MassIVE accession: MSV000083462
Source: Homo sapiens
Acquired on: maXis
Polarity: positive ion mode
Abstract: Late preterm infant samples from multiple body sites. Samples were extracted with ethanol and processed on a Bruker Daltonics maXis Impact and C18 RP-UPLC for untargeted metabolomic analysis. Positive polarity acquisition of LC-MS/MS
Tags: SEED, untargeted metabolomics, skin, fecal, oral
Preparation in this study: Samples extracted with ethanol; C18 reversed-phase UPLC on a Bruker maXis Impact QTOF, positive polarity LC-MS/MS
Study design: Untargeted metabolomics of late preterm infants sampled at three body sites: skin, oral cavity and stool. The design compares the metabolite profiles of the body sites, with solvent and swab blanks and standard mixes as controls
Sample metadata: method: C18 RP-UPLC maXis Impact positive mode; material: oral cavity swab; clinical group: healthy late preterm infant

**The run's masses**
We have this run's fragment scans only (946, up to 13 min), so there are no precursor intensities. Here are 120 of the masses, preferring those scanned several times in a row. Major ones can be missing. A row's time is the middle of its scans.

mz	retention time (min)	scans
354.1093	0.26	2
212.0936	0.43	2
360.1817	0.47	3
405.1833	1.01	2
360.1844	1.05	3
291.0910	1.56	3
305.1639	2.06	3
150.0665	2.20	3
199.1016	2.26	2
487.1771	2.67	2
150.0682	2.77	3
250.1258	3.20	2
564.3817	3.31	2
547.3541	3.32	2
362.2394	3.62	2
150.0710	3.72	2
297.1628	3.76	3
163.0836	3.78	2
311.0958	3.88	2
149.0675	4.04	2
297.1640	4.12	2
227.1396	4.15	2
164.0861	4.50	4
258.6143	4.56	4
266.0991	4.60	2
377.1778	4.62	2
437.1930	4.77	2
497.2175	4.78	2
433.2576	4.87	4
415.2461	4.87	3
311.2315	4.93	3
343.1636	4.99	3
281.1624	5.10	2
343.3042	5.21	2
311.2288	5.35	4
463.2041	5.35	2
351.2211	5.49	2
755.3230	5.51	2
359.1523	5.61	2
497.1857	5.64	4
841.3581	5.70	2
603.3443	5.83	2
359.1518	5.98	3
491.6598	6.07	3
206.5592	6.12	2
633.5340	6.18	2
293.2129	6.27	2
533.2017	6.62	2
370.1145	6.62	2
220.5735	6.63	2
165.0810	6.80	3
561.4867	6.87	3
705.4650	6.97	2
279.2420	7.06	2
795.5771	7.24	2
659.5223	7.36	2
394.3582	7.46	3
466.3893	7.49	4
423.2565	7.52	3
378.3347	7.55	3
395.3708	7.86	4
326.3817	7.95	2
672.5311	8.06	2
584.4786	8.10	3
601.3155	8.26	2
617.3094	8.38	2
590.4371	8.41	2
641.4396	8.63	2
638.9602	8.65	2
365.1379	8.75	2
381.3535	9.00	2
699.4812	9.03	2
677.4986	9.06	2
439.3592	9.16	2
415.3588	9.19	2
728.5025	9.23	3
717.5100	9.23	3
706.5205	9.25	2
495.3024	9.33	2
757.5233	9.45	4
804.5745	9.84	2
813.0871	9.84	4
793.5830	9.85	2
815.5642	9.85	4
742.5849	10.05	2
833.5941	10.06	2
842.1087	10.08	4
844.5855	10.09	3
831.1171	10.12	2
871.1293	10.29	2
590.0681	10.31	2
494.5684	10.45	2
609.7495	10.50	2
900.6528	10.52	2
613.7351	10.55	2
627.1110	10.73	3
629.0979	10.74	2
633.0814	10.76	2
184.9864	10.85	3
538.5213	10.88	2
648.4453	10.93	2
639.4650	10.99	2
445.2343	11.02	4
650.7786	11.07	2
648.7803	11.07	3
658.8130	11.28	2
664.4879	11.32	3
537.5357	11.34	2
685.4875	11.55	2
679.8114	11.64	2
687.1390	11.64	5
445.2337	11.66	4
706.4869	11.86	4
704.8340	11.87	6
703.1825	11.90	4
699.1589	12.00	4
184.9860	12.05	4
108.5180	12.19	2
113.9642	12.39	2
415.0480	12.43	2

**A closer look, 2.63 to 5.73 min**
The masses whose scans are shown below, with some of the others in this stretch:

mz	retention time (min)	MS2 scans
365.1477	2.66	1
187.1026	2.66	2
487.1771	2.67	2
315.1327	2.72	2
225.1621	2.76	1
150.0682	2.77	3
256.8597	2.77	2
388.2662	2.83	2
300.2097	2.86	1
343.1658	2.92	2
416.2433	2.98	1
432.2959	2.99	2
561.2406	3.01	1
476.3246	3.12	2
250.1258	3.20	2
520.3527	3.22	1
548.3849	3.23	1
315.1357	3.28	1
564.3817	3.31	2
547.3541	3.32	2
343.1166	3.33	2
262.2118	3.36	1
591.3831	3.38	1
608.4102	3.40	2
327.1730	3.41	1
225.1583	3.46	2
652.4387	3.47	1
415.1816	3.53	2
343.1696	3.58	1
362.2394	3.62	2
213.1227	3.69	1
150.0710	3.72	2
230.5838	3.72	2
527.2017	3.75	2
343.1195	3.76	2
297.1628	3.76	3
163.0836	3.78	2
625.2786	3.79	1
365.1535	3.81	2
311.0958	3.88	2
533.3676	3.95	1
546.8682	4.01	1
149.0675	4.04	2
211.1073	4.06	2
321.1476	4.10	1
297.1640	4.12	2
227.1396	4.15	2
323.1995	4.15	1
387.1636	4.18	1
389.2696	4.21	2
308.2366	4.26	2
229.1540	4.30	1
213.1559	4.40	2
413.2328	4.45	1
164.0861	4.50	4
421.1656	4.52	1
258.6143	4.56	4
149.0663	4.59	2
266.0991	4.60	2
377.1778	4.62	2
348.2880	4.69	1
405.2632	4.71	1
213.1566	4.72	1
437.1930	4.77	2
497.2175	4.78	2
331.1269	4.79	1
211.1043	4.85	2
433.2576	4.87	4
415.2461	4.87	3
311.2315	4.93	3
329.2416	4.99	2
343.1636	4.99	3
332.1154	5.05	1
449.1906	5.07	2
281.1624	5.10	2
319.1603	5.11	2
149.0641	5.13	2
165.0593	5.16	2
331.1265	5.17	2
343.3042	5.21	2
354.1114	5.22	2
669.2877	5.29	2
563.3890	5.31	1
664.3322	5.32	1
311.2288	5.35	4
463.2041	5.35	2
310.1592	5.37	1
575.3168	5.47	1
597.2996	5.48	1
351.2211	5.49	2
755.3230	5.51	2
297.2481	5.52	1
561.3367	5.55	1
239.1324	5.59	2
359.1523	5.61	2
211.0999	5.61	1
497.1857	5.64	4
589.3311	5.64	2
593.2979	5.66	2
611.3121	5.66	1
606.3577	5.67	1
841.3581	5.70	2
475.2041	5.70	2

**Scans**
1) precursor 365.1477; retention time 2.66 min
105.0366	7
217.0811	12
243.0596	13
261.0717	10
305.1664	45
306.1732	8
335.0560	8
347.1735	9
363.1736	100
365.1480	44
Tentative composition C19H22N2NaO4+. Another ion of the same compound would help confirm this. Much of the strong signal is not assigned to this ion.

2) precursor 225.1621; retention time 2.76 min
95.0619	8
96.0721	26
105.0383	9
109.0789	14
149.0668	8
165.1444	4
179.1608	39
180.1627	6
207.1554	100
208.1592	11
The ion is C12H21N2O2+. A better scan would help confirm this.

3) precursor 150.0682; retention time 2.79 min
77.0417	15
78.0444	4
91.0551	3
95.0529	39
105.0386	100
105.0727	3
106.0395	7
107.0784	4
Tentative composition C7H8N3O+. A better scan would help confirm this. Much of the strong signal is not assigned to this ion.

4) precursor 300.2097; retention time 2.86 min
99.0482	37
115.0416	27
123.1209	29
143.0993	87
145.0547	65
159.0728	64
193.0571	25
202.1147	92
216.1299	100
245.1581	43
Candidate ion formulas, none certain: C16H31NO2P+, score 0.33.

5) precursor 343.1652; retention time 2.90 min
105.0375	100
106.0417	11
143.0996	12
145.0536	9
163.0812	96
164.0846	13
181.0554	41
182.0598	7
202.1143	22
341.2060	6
Tentative composition C19H23N2O4+. A better scan would help confirm this. Much of the strong signal is not assigned to this ion.

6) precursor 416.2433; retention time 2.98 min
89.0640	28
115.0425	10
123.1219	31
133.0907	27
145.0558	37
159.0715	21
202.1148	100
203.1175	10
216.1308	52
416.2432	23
Tentative composition C24H34NO5+. This spectrum alone may not be enough to confirm it. Much of the strong signal is not assigned to this ion.

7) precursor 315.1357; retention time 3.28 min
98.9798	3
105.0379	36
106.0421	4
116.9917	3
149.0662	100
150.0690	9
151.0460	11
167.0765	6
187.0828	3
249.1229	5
Tentative composition C16H24ClO4+. Another ion of the same compound would help confirm this. Much of the strong signal is not assigned to this ion.

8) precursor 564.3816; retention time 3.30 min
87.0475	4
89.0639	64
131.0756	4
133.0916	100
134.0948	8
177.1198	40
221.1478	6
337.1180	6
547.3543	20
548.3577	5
Tentative composition C28H54NO10+. This spectrum alone may not be enough to confirm it. Much of the strong signal is not assigned to this ion.

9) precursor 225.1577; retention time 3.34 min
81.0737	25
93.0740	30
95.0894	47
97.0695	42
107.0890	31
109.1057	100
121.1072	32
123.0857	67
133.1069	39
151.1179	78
No annotation.

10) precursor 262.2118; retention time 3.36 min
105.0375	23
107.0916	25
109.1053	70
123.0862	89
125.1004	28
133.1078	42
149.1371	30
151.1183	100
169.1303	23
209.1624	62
No annotation.

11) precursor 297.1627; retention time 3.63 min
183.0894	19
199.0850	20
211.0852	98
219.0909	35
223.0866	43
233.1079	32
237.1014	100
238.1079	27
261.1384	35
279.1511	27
Tentative composition C18H21N2O2+. A better scan would help confirm this. (p = 0.55).
Assigned peaks: m/z 211.0852 C13H11N2O+ (C5H10O lost); m/z 219.0909 C15H11N2+; m/z 223.0866 C14H11N2O+ (C4H10O lost); m/z 233.1079 C16H13N2+; m/z 237.1014 C15H13N2O+ (C3H8O lost); m/z 261.1384 C18H17N2+ (2 H2O lost); m/z 279.1511 C18H19N2O+ (H2O lost)

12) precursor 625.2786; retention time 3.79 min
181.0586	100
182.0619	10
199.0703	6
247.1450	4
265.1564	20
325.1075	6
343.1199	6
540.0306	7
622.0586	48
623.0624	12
Tentative composition C33H41N2O10+. Another ion of the same compound would help confirm this. (p = 0.58).
Assigned peaks: m/z 247.1450 C14H19N2O2+; m/z 265.1564 C14H21N2O3+; m/z 343.1199 C19H19O6+

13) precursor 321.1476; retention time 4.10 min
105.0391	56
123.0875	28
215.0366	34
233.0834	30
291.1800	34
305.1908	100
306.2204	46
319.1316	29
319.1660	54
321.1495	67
Tentative composition C16H26KO4+. Another ion of the same compound would help confirm this. Much of the strong signal is not assigned to this ion.

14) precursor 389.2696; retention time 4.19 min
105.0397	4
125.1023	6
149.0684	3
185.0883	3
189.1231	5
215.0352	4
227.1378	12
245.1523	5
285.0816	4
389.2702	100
The ion is C24H37O4+. A better scan would help confirm this.

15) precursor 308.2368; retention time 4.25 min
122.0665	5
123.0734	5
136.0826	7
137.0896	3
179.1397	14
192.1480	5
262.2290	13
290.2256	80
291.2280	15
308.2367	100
Candidate ion formulas, none certain: C17H30N3O2+, score 0.13. Losses from the precursor: H2O to 290.2256.

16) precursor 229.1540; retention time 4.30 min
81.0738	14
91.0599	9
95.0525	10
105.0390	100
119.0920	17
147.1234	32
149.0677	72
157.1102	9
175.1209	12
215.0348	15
Tentative composition C11H21N2O3+. This spectrum alone may not be enough to confirm it. Much of the strong signal is not assigned to this ion.

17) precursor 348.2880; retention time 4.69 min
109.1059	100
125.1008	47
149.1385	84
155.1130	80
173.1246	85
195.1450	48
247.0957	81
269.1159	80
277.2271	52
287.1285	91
Unknown.

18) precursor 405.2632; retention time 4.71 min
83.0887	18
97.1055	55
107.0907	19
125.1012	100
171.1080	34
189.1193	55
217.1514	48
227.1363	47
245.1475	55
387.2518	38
The ion is C24H37O5+. A better scan would help confirm this. Much of the strong signal is not assigned to this ion.

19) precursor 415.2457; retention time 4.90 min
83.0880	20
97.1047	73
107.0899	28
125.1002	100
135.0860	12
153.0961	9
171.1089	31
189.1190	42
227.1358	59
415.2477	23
Tentative composition C23H36NaO5+. Another ion of the same compound would help confirm this. Much of the strong signal is not assigned to this ion.

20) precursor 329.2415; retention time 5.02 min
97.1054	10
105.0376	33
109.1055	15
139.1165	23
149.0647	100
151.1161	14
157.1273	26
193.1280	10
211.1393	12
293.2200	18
Losses from the precursor: 2 H2O to 293.2200.

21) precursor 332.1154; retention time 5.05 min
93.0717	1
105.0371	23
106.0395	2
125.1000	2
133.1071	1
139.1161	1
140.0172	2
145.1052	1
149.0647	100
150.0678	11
Candidate ion formulas, none certain: C14H22NO6S+, score 0.13.

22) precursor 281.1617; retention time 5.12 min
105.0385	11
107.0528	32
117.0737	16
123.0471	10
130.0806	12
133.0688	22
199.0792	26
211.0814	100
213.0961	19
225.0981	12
Tentative composition C18H21N2O+. A better scan would help confirm this. Much of the strong signal is not assigned to this ion.

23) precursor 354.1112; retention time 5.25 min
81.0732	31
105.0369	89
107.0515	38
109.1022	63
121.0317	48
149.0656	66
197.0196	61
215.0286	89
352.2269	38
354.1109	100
Reads as metal adduct ion. A better scan would help confirm this. (p = 0.61)

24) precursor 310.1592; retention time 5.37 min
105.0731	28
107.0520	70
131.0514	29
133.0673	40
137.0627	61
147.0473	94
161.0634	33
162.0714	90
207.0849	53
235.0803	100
Candidate ion formulas, none certain: C15H24N3O2S+, score 0.23.

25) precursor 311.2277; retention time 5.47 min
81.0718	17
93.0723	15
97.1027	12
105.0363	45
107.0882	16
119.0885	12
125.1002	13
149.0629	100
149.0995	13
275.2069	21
Losses from the precursor: 2 H2O to 275.2069. By mass alone: 97.1027 C7H13+, 81.0718 C6H9+.

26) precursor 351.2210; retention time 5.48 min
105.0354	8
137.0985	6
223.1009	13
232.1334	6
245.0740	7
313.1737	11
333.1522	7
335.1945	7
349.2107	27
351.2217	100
Tentative composition C20H31O5+. A better scan would help confirm this.

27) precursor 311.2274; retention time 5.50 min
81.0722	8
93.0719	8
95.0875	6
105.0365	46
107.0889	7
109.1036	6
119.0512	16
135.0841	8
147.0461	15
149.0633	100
By mass alone: 109.1036 C8H13+, 95.0875 C7H11+, 93.0719 C7H9+, 81.0722 C6H9+.

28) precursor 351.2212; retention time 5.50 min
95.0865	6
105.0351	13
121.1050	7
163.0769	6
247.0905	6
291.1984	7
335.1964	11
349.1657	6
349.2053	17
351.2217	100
The ion is C20H31O5+. A better scan would help confirm this.

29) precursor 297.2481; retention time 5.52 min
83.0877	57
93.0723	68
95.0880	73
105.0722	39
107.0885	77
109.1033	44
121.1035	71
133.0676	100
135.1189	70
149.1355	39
By mass alone: 121.1035 C9H13+, 109.1033 C8H13+, 83.0877 C6H11+.

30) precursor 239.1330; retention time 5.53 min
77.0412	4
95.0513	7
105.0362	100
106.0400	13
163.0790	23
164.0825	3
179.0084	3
Candidate ion formulas, none certain: C11H19N4S+, score 0.08.

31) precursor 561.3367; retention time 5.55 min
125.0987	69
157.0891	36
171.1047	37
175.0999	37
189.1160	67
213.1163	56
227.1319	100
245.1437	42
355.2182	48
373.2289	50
By mass alone: 125.0987 C8H13O+.

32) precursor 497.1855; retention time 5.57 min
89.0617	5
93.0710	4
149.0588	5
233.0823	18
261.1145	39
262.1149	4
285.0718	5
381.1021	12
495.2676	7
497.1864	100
By mass alone: 93.0710 C7H9+, 89.0617 C4H9O2+.

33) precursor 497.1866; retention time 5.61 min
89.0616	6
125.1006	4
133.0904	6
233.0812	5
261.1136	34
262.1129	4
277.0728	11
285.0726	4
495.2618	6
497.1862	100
By mass alone: 89.0616 C4H9O2+. Commonly read as 89.0616 (polyethylene glycol unit), though other structures fit.

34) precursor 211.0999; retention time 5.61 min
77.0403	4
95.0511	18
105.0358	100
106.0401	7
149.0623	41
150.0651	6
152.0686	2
Candidate ion formulas, none certain: C8H19O4S+, score 0.64. Top candidate: [M+H]+ of C8H18O4S. Assuming C8H19O4S+: fragments: 149.0623 C6H13O2S+, 95.0511 C6H7O+, 77.0403 C6H5+.

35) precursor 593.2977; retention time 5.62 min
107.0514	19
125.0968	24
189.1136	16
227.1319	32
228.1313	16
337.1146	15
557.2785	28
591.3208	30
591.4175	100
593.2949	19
Losses from the precursor: 2 H2O to 557.2785.

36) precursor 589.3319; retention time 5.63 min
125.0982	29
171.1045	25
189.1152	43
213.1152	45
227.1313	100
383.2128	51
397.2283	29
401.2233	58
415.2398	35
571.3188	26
Candidate ion formulas, none certain: C28H49N2O11+, score 0.09. Losses from the precursor: H2O to 571.3188.

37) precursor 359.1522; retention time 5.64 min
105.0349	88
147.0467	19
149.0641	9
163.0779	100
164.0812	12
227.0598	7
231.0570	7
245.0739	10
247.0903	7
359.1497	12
Tentative composition C20H23O6+. A better scan would help confirm this. (p = 0.68).
Assigned peaks: m/z 105.0349 C7H5O+; m/z 147.0467 C9H7O2+; m/z 163.0779 C10H11O2+ (C10H12O4 lost); m/z 359.1497 C20H23O6+ (precursor)

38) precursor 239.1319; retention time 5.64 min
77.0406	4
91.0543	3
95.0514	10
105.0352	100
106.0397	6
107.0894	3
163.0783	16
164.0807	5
Candidate ion formulas, none certain: C10H23O4S+, score 0.20. By mass alone: 95.0514 C6H7O+.

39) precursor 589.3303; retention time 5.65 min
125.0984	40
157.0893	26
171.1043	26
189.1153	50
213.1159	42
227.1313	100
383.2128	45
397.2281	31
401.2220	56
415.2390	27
Candidate ion formulas, none certain: C35H45N2O6+, score 0.10. By mass alone: 125.0984 C8H13O+.

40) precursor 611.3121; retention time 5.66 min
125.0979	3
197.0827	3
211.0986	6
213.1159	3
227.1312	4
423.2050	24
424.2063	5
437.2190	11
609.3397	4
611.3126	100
Tentative composition C29H48NaO12+.
Assigned peaks: m/z 125.0979 C8H13O+; m/z 197.0827 C10H13O4+; m/z 211.0986 C11H15O4+; m/z 227.1312 C12H19O4+; m/z 611.3126 C29H48NaO12+ (precursor)

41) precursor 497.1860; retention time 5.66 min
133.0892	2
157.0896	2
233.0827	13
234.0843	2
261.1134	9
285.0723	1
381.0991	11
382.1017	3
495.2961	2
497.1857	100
Unknown.

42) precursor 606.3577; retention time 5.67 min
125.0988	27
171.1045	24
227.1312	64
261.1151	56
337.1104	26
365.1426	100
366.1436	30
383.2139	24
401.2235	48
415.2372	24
Not annotated.

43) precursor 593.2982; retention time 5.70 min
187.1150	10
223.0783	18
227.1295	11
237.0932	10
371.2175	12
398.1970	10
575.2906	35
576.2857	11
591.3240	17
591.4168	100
Tentative composition C29H46NaO11+. Another ion of the same compound would help confirm this.

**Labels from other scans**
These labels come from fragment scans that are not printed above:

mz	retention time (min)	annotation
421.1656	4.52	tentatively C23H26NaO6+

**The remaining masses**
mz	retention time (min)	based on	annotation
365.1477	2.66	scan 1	tentatively C19H22N2NaO4+ (the spectrum may be mixed)
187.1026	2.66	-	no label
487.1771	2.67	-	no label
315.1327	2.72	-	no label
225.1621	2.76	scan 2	probably C12H21N2O2+
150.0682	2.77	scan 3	tentatively C7H8N3O+ (the spectrum may be mixed)
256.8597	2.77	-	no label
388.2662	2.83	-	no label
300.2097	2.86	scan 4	no label
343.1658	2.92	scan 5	tentatively C19H23N2O4+ (the spectrum may be mixed)
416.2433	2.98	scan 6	tentatively C24H34NO5+ (the spectrum may be mixed)
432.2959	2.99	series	likely a PEG-type polymer or detergent, in a series 44.026 Da apart in neutral mass
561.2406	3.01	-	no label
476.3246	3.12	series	likely a PEG-type polymer or detergent, in a series 44.026 Da apart in neutral mass
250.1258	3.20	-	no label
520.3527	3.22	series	likely a PEG-type polymer or detergent, in a series 44.026 Da apart in neutral mass
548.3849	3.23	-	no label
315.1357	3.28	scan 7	tentatively C16H24ClO4+ (the spectrum may be mixed)
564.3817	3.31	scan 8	tentatively C28H54NO10+ (the spectrum may be mixed), in a PEG-type series, so probably a contaminant
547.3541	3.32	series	likely a PEG-type polymer or detergent, in a series 44.026 Da apart in neutral mass
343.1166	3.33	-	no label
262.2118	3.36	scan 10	no label
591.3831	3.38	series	likely a PEG-type polymer or detergent, in a series 44.026 Da apart in neutral mass
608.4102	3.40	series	likely a PEG-type polymer or detergent, in a series 44.026 Da apart in neutral mass
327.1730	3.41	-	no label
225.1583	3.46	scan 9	no label
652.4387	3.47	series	likely a PEG-type polymer or detergent, in a series 44.026 Da apart in neutral mass
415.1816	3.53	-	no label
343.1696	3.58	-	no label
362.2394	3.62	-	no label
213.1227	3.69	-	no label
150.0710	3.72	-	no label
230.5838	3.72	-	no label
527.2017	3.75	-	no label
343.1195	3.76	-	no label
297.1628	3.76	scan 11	tentatively C18H21N2O2+
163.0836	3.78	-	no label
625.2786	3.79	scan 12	tentatively C33H41N2O10+
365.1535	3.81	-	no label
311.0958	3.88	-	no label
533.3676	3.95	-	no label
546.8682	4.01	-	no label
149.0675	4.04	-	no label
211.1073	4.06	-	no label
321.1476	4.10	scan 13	tentatively C16H26KO4+ (the spectrum may be mixed)
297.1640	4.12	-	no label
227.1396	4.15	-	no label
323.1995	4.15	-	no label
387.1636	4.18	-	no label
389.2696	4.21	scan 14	probably C24H37O4+
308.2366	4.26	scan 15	no label
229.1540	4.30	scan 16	tentatively C11H21N2O3+ (the spectrum may be mixed)
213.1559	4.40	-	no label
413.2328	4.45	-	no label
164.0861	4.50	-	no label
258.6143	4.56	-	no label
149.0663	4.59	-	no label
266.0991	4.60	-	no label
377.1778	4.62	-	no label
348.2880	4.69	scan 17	no label
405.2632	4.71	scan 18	probably C24H37O5+ (the spectrum may be mixed)
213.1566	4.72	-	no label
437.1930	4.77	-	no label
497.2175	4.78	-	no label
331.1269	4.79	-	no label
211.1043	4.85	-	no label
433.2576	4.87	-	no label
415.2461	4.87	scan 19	tentatively C23H36NaO5+ (the spectrum may be mixed)
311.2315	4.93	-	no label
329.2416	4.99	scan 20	no label
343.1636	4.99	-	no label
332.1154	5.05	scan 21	no label
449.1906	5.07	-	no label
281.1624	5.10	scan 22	tentatively C18H21N2O+ (the spectrum may be mixed)
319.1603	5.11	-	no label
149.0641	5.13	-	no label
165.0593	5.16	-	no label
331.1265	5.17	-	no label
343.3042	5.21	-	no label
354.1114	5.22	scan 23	probably a metal adduct ion
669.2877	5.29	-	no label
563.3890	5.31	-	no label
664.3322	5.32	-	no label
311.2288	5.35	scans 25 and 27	no label
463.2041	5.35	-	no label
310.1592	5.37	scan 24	no label
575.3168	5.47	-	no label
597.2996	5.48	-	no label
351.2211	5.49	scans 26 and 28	tentatively C20H31O5+
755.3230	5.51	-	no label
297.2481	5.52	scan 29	no label
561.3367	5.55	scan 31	no label
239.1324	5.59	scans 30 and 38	no label
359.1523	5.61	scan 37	tentatively C20H23O6+
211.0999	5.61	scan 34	no label
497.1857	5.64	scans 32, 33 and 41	no label
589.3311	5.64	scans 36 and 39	no label
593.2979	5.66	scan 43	tentatively C29H46NaO11+
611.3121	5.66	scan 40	tentatively C29H48NaO12+
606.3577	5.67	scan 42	no label
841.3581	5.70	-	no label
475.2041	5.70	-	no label